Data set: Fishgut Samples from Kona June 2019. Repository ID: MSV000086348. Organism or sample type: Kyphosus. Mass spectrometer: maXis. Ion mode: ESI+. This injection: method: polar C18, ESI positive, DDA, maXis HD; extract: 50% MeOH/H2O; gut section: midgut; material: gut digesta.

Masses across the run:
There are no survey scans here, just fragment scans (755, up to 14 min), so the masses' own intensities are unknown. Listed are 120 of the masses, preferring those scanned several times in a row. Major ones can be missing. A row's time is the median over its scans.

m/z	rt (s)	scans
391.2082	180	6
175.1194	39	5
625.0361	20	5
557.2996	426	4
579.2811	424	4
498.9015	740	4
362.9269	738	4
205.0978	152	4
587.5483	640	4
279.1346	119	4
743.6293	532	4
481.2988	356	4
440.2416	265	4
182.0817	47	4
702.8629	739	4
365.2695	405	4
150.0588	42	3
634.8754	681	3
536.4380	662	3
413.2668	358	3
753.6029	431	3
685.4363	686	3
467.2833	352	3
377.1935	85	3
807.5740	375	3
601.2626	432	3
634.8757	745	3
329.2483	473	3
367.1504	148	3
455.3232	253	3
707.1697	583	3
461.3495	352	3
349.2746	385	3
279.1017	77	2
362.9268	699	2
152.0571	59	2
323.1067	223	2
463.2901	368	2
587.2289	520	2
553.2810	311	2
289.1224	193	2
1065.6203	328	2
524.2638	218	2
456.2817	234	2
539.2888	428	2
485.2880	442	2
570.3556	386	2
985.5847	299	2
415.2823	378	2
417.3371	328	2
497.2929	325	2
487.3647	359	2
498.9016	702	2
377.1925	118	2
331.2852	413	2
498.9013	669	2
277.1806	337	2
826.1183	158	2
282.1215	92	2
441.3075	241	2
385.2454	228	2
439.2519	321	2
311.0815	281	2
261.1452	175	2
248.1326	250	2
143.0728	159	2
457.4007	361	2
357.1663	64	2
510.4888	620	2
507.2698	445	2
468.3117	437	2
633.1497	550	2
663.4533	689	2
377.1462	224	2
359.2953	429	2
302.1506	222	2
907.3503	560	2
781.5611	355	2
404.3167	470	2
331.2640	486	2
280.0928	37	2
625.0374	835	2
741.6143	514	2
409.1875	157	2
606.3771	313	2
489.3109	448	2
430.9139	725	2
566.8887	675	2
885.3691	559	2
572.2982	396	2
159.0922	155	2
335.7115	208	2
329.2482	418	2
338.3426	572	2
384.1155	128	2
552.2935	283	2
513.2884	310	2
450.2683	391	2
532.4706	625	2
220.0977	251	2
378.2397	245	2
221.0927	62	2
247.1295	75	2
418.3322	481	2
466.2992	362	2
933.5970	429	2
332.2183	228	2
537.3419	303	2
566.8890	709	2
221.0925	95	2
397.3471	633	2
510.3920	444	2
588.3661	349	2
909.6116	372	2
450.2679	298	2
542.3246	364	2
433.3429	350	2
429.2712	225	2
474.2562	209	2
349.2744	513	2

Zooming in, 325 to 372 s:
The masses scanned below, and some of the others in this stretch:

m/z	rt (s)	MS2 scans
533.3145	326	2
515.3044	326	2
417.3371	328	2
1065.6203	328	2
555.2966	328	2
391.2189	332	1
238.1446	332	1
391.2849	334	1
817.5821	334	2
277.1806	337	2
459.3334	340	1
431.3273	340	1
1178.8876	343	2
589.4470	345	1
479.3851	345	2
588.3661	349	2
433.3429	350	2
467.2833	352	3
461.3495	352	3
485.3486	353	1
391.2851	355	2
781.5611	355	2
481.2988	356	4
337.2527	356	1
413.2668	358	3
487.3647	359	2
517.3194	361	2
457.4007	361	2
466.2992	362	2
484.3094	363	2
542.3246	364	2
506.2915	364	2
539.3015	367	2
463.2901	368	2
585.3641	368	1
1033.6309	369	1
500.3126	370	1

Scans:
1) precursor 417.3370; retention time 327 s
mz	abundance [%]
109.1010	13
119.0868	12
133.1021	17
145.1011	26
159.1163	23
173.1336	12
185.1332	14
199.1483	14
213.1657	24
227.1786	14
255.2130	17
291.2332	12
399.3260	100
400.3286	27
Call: Composition C27H45O3+; not identified further.
Peak assignments: 399.3260 C27H43O2+ loss of H2O | 291.2332 C19H31O2+ | 199.1483 C15H19+ | 185.1332 C14H17+ | 173.1336 C13H17+ | 145.1011 C11H13+ | 133.1021 C10H13+ | 119.0868 C9H11+ | 109.1010 C8H13+

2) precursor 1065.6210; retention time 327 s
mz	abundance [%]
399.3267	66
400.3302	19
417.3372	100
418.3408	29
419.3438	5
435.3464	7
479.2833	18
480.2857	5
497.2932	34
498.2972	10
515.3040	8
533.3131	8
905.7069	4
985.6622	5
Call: Composition C54H97O16S2+; not identified further. Likely class: Steroids and steroid derivatives.
Peak assignments: 985.6622 C54H97O13S+ loss of SO3 | 435.3464 C27H47O4+ | 417.3372 C27H45O3+ | 399.3267 C27H43O2+
Candidates for C27H48O8S [2M+H]+, with the chance of each: 24% 5b-Cyprinol sulfate, CC(CCCC(CO)COS(=O)(=O)O)C1CCC2C3C(O)CC4CC(O)CCC4(C)C3CC(O)C12C | 7% CC(CCCC(CO)COS(=O)(=O)O)C1CCC2C3C(O)CC4CC(O)CCC4(C)C3C(O)CC12C | 3% CC(CCCC(C)(O)COS(=O)(=O)O)C1CCC2C3C(O)CC4CC(O)CCC4(C)C3CC(O)C12C | 66% other

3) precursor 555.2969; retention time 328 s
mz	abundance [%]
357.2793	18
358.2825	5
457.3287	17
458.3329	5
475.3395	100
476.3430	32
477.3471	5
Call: Likely formula C27H48O8S ([M+Na]+, ion C27H48NaO8S+).
Peak assignments: 475.3395 C27H48NaO5+ loss of SO3 | 457.3287 C27H46NaO4+ loss of H2O4S | 357.2793 C24H37O2+

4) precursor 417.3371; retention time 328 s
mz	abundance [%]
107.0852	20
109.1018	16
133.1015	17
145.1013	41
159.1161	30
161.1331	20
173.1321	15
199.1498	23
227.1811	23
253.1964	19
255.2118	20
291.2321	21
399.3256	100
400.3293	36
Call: Composition C27H45O3+; not identified further.
Peak assignments: 399.3256 C27H43O2+ loss of H2O | 291.2321 C19H31O2+ | 255.2118 C19H27+ | 227.1811 C17H23+ | 173.1321 C13H17+ | 161.1331 C12H17+ | 145.1013 C11H13+ | 133.1015 C10H13+ | 109.1018 C8H13+ | 107.0852 C8H11+

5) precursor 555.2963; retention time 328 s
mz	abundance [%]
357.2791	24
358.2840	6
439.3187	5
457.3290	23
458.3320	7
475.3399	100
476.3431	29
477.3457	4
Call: Likely formula C27H48O8S ([M+Na]+, ion C27H48NaO8S+).
Peak assignments: 475.3399 C27H48NaO5+ loss of SO3 | 457.3290 C27H46NaO4+ loss of H2O4S

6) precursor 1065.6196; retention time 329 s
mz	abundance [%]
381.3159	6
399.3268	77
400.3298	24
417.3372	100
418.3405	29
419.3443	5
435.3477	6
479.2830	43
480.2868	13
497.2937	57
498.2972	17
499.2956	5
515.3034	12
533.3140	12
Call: Composition C54H97O16S2+; not identified further.
Peak assignments: 435.3477 C27H47O4+ | 417.3372 C27H45O3+ | 399.3268 C27H43O2+ | 381.3159 C27H41O+
Candidates for C27H48O8S [2M+H]+, with the chance of each: 24% 5b-Cyprinol sulfate, CC(CCCC(CO)COS(=O)(=O)O)C1CCC2C3C(O)CC4CC(O)CCC4(C)C3CC(O)C12C | 7% CC(CCCC(CO)COS(=O)(=O)O)C1CCC2C3C(O)CC4CC(O)CCC4(C)C3C(O)CC12C | 3% CC(CCCC(C)(O)COS(=O)(=O)O)C1CCC2C3C(O)CC4CC(O)CCC4(C)C3CC(O)C12C | 66% other

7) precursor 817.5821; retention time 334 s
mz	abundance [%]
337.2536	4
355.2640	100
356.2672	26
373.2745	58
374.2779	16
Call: Composition C48H81O10+; not identified further.
Peak assignments: 373.2745 C24H37O3+ | 355.2640 C24H35O2+ | 337.2536 C24H33O+

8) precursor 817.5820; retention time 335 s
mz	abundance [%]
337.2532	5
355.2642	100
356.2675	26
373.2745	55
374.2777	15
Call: Composition C48H81O10+; not identified further.
Peak assignments: 373.2745 C24H37O3+ | 355.2642 C24H35O2+ | 337.2532 C24H33O+

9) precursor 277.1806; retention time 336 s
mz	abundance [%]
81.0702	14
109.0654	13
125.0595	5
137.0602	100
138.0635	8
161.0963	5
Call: Composition C17H25O3+; not identified further.
Peak assignments: 161.0963 C11H13O+ | 137.0602 C8H9O2+ | 125.0595 C7H9O2+ | 109.0654 C7H9O+ | 81.0702 C6H9+

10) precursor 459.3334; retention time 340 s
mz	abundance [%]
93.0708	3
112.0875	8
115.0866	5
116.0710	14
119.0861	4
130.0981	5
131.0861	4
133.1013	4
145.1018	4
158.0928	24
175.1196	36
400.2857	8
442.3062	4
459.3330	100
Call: Likely formula C26H42N4O3 ([M+H]+, ion C26H43N4O3+).
Peak assignments: 459.3330 C26H43N4O3+ (precursor) | 442.3062 C26H40N3O3+ loss of NH3 | 400.2857 C25H38NO3+ loss of CH5N3 | 175.1196 C6H15N4O2+ | 158.0928 C6H12N3O2+ | 145.1018 C11H13+ | 133.1013 C10H13+ | 131.0861 C10H11+ | 130.0981 C5H12N3O+ | 119.0861 C9H11+ | 116.0710 C5H10NO2+ | 115.0866 C5H11N2O+ | 112.0875 C5H10N3+ | 93.0708 C7H9+

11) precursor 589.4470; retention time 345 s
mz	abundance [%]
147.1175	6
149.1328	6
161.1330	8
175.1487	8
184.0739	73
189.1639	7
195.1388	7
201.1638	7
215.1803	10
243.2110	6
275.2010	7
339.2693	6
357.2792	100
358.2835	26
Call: By mass alone: 161.1330 C12H17+, 149.1328 C11H17+, 147.1175 C11H15+. Formula: undetermined. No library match.

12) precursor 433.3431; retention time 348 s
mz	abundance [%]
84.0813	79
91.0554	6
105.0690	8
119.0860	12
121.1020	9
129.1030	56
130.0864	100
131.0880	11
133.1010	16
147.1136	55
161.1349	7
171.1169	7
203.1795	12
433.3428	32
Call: [M+H]+ of FA 20:4 amide of lysine, C26H44N2O3.
Peak assignments: 433.3428 C26H45N2O3+ (precursor) | 203.1795 C15H23+ | 171.1169 C13H15+ | 147.1136 C6H15N2O2+ | 133.1010 C10H13+ | 130.0864 C6H12NO2+ | 129.1030 C6H13N2O+ | 121.1020 C9H13+ | 119.0860 C9H11+ | 91.0554 C7H7+ | 84.0813 C5H10N+

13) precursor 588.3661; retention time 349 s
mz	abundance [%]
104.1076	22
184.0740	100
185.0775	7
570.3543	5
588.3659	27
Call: [M+H]+ of PC 22:3, C30H54NO8P.
Peak assignments: 588.3659 C30H55NO8P+ (precursor) | 570.3543 C30H53NO7P+ loss of H2O | 184.0740 C5H15NO4P+ | 104.1076 C5H14NO+

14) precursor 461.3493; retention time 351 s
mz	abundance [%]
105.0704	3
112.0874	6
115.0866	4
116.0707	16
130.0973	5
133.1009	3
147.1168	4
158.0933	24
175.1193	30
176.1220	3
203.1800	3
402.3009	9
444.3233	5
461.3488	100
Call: FA 20:4 amide of arginine, C26H44N4O3, [M+H]+ (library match). The chain is known only by its carbons and double bonds.
Peak assignments: 461.3488 C26H45N4O3+ (precursor) | 444.3233 C26H42N3O3+ loss of NH3 | 402.3009 C25H40NO3+ loss of CH5N3 | 203.1800 C15H23+ | 175.1193 C6H15N4O2+ | 158.0933 C6H12N3O2+ | 147.1168 C11H15+ | 133.1009 C10H13+ | 130.0973 C5H12N3O+ | 116.0707 C5H10NO2+ | 115.0866 C5H11N2O+ | 112.0874 C5H10N3+ | 105.0704 C8H9+

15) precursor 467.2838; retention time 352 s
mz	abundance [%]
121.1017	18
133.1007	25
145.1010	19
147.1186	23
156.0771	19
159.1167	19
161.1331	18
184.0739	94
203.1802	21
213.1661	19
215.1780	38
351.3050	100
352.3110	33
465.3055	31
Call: By mass alone: 161.1331 C12H17+, 159.1167 C12H15+, 156.0771 C6H10N3O2+, 145.1010 C11H13+, 121.1017 C9H13+. Formula: undetermined. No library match.

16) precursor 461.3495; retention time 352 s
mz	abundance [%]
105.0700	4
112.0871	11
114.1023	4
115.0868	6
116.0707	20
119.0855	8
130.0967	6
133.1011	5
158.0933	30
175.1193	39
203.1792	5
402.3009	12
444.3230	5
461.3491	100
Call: C26H44N4O3, seen as [M+H]+: FA 20:4 amide of arginine. Double-bond position and branching are not determined.
Peak assignments: 461.3491 C26H45N4O3+ (precursor) | 444.3230 C26H42N3O3+ loss of NH3 | 402.3009 C25H40NO3+ loss of CH5N3 | 203.1792 C15H23+ | 175.1193 C6H15N4O2+ | 158.0933 C6H12N3O2+ | 133.1011 C10H13+ | 119.0855 C9H11+ | 116.0707 C5H10NO2+ | 115.0868 C5H11N2O+ | 114.1023 C5H12N3+ | 112.0871 C5H10N3+ | 105.0700 C8H9+

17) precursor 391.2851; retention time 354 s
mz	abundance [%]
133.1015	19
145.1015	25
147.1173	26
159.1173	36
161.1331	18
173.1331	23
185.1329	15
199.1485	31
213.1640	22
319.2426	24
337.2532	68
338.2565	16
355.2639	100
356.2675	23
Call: Composition C24H39O4+; not identified further. May be an in-source fragment.
Peak assignments: 355.2639 C24H35O2+ loss of 2 H2O | 337.2532 C24H33O+ loss of 3 H2O | 319.2426 C24H31+ | 213.1640 C16H21+ | 199.1485 C15H19+ | 185.1329 C14H17+ | 173.1331 C13H17+ | 161.1331 C12H17+ | 159.1173 C12H15+ | 147.1173 C11H15+ | 145.1015 C11H13+ | 133.1015 C10H13+

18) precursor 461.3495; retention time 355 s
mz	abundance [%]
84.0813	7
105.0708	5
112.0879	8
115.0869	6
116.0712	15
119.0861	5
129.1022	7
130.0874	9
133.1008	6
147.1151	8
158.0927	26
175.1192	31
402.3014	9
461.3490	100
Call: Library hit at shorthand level: FA 20:4 amide of arginine | C26H44N4O3 | [M+H]+.
Peak assignments: 461.3490 C26H45N4O3+ (precursor) | 402.3014 C25H40NO3+ loss of CH5N3 | 175.1192 C6H15N4O2+ | 158.0927 C6H12N3O2+ | 133.1008 C10H13+ | 119.0861 C9H11+ | 116.0712 C5H10NO2+ | 115.0869 C5H11N2O+ | 112.0879 C5H10N3+ | 105.0708 C8H9+

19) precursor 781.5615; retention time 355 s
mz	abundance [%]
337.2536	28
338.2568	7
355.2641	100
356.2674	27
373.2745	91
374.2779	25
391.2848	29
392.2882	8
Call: Composition C48H77O8+; not identified further.
Peak assignments: 391.2848 C24H39O4+ | 373.2745 C24H37O3+ | 355.2641 C24H35O2+ | 337.2536 C24H33O+

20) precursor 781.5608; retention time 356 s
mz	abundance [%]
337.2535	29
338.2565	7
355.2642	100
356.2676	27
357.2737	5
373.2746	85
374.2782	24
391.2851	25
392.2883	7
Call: Composition C48H77O8+; not identified further.
Peak assignments: 391.2851 C24H39O4+ | 373.2746 C24H37O3+ | 355.2642 C24H35O2+ | 337.2535 C24H33O+

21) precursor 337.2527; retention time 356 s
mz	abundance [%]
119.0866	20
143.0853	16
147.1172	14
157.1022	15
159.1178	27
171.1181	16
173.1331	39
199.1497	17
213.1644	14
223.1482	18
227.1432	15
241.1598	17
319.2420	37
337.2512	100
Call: Precursor loses H2O to 319.2420. Candidate ion formulas, none certain: C24H33O+, score 0.96. If C24H33O+: assigned ions: 319.2420 C24H31+, 241.1598 C17H21O+, 227.1432 C16H19O+, 223.1482 C17H19+, 213.1644 C16H21+, 199.1497 C15H19+, 173.1331 C13H17+, 171.1181 C13H15+, 159.1178 C12H15+, 157.1022 C12H13+, 147.1172 C11H15+, 143.0853 C11H11+, 119.0866 C9H11+. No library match.

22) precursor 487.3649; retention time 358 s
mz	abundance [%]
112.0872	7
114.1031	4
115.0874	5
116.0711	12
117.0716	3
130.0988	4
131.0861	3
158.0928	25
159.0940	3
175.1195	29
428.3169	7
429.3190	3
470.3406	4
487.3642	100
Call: Likely formula C28H46N4O3 ([M+H]+, ion C28H47N4O3+).
Peak assignments: 487.3642 C28H47N4O3+ (precursor) | 470.3406 C28H44N3O3+ loss of NH3 | 428.3169 C27H42NO3+ loss of CH5N3 | 175.1195 C6H15N4O2+ | 158.0928 C6H12N3O2+ | 131.0861 C10H11+ | 116.0711 C5H10NO2+ | 115.0874 C5H11N2O+ | 114.1031 C5H12N3+ | 112.0872 C5H10N3+

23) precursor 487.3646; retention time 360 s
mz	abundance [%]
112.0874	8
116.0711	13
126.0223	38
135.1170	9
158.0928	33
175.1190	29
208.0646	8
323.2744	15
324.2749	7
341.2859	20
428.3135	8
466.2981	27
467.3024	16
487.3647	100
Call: Likely formula C28H46N4O3 ([M+H]+, ion C28H47N4O3+). A better scan would help confirm this.
Peak assignments: 487.3647 C28H47N4O3+ (precursor) | 341.2859 C24H37O+ | 323.2744 C24H35+ | 208.0646 C13H8N2O+• | 175.1190 C6H15N4O2+ | 158.0928 C6H12N3O2+ | 135.1170 C10H15+ | 116.0711 C5H10NO2+ | 112.0874 C5H10N3+

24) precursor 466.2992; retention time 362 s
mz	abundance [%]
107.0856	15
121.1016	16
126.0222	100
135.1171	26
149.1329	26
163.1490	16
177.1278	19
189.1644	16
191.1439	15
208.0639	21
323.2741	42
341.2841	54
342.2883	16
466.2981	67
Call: Composition C26H44NO4S+; not identified further.
Peak assignments: 466.2981 C26H44NO4S+ (precursor) | 341.2841 C24H37O+ | 323.2741 C24H35+ | 208.0639 C7H14NO4S+ | 191.1439 C13H19O+ | 189.1644 C14H21+ | 177.1278 C12H17O+ | 163.1490 C12H19+ | 149.1329 C11H17+ | 135.1171 C10H15+ | 126.0222 C2H8NO3S+ | 121.1016 C9H13+ | 107.0856 C8H11+

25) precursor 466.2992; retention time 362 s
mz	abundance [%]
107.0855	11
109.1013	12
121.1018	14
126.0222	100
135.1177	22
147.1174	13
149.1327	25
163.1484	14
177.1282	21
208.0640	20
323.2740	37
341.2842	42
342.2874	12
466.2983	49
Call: Composition C26H44NO4S+; not identified further.
Peak assignments: 466.2983 C26H44NO4S+ (precursor) | 341.2842 C24H37O+ | 323.2740 C24H35+ | 208.0640 C7H14NO4S+ | 177.1282 C12H17O+ | 163.1484 C12H19+ | 149.1327 C11H17+ | 147.1174 C11H15+ | 135.1177 C10H15+ | 126.0222 C2H8NO3S+ | 121.1018 C9H13+ | 109.1013 C8H13+ | 107.0855 C8H11+

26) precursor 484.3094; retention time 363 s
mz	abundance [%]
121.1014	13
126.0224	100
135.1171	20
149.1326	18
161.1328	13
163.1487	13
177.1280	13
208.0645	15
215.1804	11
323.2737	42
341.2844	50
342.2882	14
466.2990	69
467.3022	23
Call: Putatively Taurolithocholic acid (C26H45NO5S, [M+H]+): CC(CCC(=O)NCCS(=O)(=O)O)C1CCC2C3CCC4CC(O)CCC4(C)C3CCC12C The isomer CC(CCC(=O)NCCS(=O)(=O)O)C1CCC2C3CCC4CCCCC4(C)C3CC(O)C12C fits about as well.
Peak assignments: 466.2990 C26H44NO4S+ loss of H2O | 341.2844 C24H37O+ | 323.2737 C24H35+ | 215.1804 C16H23+ | 208.0645 C7H14NO4S+ | 177.1280 C12H17O+ | 163.1487 C12H19+ | 161.1328 C12H17+ | 149.1326 C11H17+ | 135.1171 C10H15+ | 126.0224 C2H8NO3S+ | 121.1014 C9H13+

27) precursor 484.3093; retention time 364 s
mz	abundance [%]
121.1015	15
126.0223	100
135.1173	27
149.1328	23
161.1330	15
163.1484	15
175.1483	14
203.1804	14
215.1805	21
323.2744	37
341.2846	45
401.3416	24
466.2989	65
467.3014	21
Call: Taurolithocholic acid, C26H45NO5S, [M+H]+, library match (level 2). SMILES CC(CCC(=O)NCCS(=O)(=O)O)C1CCC2C3CCC4CC(O)CCC4(C)C3CCC12C Alternative with the same formula: CC(CCC(=O)NCCS(=O)(=O)O)C1CCC2C3CCC4CCCCC4(C)C3CC(O)C12C.
Peak assignments: 466.2989 C26H44NO4S+ loss of H2O | 341.2846 C24H37O+ | 323.2744 C24H35+ | 215.1805 C16H23+ | 203.1804 C15H23+ | 175.1483 C13H19+ | 163.1484 C12H19+ | 161.1330 C12H17+ | 149.1328 C11H17+ | 135.1173 C10H15+ | 126.0223 C2H8NO3S+ | 121.1015 C9H13+

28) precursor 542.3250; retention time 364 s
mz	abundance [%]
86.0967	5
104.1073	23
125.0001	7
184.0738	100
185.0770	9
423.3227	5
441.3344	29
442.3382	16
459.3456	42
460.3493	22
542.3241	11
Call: LPC 20:5, C28H48NO7P, [M+H]+; lysophosphatidylcholine by its class-specific fragments.
Peak assignments: 542.3241 C28H49NO7P+ (precursor) | 184.0738 C5H15NO4P+ | 125.0001 C2H6O4P+ | 104.1073 C5H14NO+ | 86.0967 C5H12N+

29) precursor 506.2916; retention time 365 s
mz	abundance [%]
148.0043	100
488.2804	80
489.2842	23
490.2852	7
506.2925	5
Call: Appears at about the same time as scan 26, and the two masses fit one molecule, C26H45NO5S, as [M+H]+ there and [M+Na]+ here. The ion is then C26H45NNaO5S+.
Peak assignments: 506.2925 C26H45NNaO5S+ (precursor) | 488.2804 C26H43NNaO4S+ loss of H2O
Candidates for C26H45NO5S [M+Na]+, with the chance of each: 8% CC(CCC(=O)NCCS(=O)(=O)O)C1CCC2C3C(O)CC4CCCCC4(C)C3CCC12C | 4% CC(CCC(=O)NCCS(=O)(=O)O)C1CCC2C3CCC4CC(O)CCC4(C)C3CC(C)C12 | 88% other

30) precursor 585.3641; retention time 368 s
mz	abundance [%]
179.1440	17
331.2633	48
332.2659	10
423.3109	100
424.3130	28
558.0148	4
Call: Composition C31H53O10+; not identified further.
Peak assignments: 423.3109 C25H43O5+ | 331.2633 C22H35O2+ | 179.1440 C12H19O+

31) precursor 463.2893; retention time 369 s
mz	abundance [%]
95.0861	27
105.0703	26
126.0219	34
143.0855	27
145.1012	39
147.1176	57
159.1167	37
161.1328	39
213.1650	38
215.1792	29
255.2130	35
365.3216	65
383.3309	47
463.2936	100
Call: Level 3: related to the [M+H-2H2O]+ ion of CARP toxin, CC(CCCC(CO)COS(=O)(=O)O)C1CCC2C3C(O)CC4CC(O)CCC4(C)C3CC(O)C12C, with -H2O2 (-34.0055 Da). That gives C27H43O4S+. The scaffold is a hypothesis.
Peak assignments: 463.2936 C27H43O4S+ (precursor) | 383.3309 C27H43O+ loss of SO3 | 365.3216 C27H41+ loss of H2O4S | 215.1792 C16H23+ | 213.1650 C16H21+ | 161.1328 C12H17+ | 159.1167 C12H15+ | 147.1176 C11H15+ | 145.1012 C11H13+ | 143.0855 C11H11+ | 105.0703 C8H9+ | 95.0861 C7H11+

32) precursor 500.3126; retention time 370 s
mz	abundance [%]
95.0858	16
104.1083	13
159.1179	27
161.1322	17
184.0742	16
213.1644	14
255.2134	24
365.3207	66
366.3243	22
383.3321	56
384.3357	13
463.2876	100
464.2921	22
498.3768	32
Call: By mass alone: 161.1322 C12H17+, 159.1179 C12H15+, 95.0858 C7H11+. Formula: undetermined. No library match.

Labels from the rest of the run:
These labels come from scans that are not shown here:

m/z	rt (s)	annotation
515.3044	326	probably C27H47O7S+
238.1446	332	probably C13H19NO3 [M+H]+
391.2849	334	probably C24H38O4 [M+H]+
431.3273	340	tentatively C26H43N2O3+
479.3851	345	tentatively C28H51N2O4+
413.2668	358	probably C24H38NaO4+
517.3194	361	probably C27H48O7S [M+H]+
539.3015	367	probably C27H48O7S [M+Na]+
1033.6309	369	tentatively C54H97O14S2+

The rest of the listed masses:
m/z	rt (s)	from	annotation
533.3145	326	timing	probably [M+H]+ of the molecule that gives 555.2966 (C27H48O8S)
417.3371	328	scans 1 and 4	C27H45O3+
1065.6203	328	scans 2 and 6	C54H97O16S2+
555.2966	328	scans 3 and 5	probably C27H48O8S [M+Na]+
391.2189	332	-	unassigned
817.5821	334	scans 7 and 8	C48H81O10+
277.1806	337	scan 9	C17H25O3+
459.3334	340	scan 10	probably C26H42N4O3 [M+H]+
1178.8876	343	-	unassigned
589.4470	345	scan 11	unassigned
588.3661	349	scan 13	PC 22:3, C30H54NO8P [M+H]+
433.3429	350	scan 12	FA 20:4 amide of lysine, C26H44N2O3 [M+H]+
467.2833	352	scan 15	unassigned
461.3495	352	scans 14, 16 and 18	putatively FA 20:4 amide of arginine, C26H44N4O3 [M+H]+
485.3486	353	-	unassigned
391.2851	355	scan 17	C24H39O4+
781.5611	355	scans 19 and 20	C48H77O8+
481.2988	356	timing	probably [M+H-2H2O]+ of the molecule that gives 517.3194 (C27H48O7S)
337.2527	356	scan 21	unassigned
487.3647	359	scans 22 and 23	probably C28H46N4O3 [M+H]+
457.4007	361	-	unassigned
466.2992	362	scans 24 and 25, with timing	probably [M+H-H2O]+ of the molecule that gives 484.3094 (putatively Taurolithocholic acid or an isomer)
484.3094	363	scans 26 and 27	putatively Taurolithocholic acid or an isomer, C26H45NO5S [M+H]+
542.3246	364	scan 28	LPC 20:5, C28H48NO7P [M+H]+
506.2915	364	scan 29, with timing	probably [M+Na]+ of the molecule that gives 484.3094 (putatively Taurolithocholic acid or an isomer)
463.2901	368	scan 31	C27H43O4S+
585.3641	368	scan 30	C31H53O10+
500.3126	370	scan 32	unassigned

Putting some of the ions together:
- At 328 s, 2 masses probably come from one molecule, C27H48O8S: 555.2966 [M+Na]+ and 533.3145 [M+H]+.
- At 361 s, 2 masses probably come from one molecule, C27H48O7S: 517.3194 [M+H]+ and 481.2988 [M+H-2H2O]+.
- At 363 s, 3 masses probably come from one molecule, putatively Taurolithocholic acid or an isomer (C26H45NO5S): 484.3094 [M+H]+, 506.2915 [M+Na]+ and 466.2992 [M+H-H2O]+.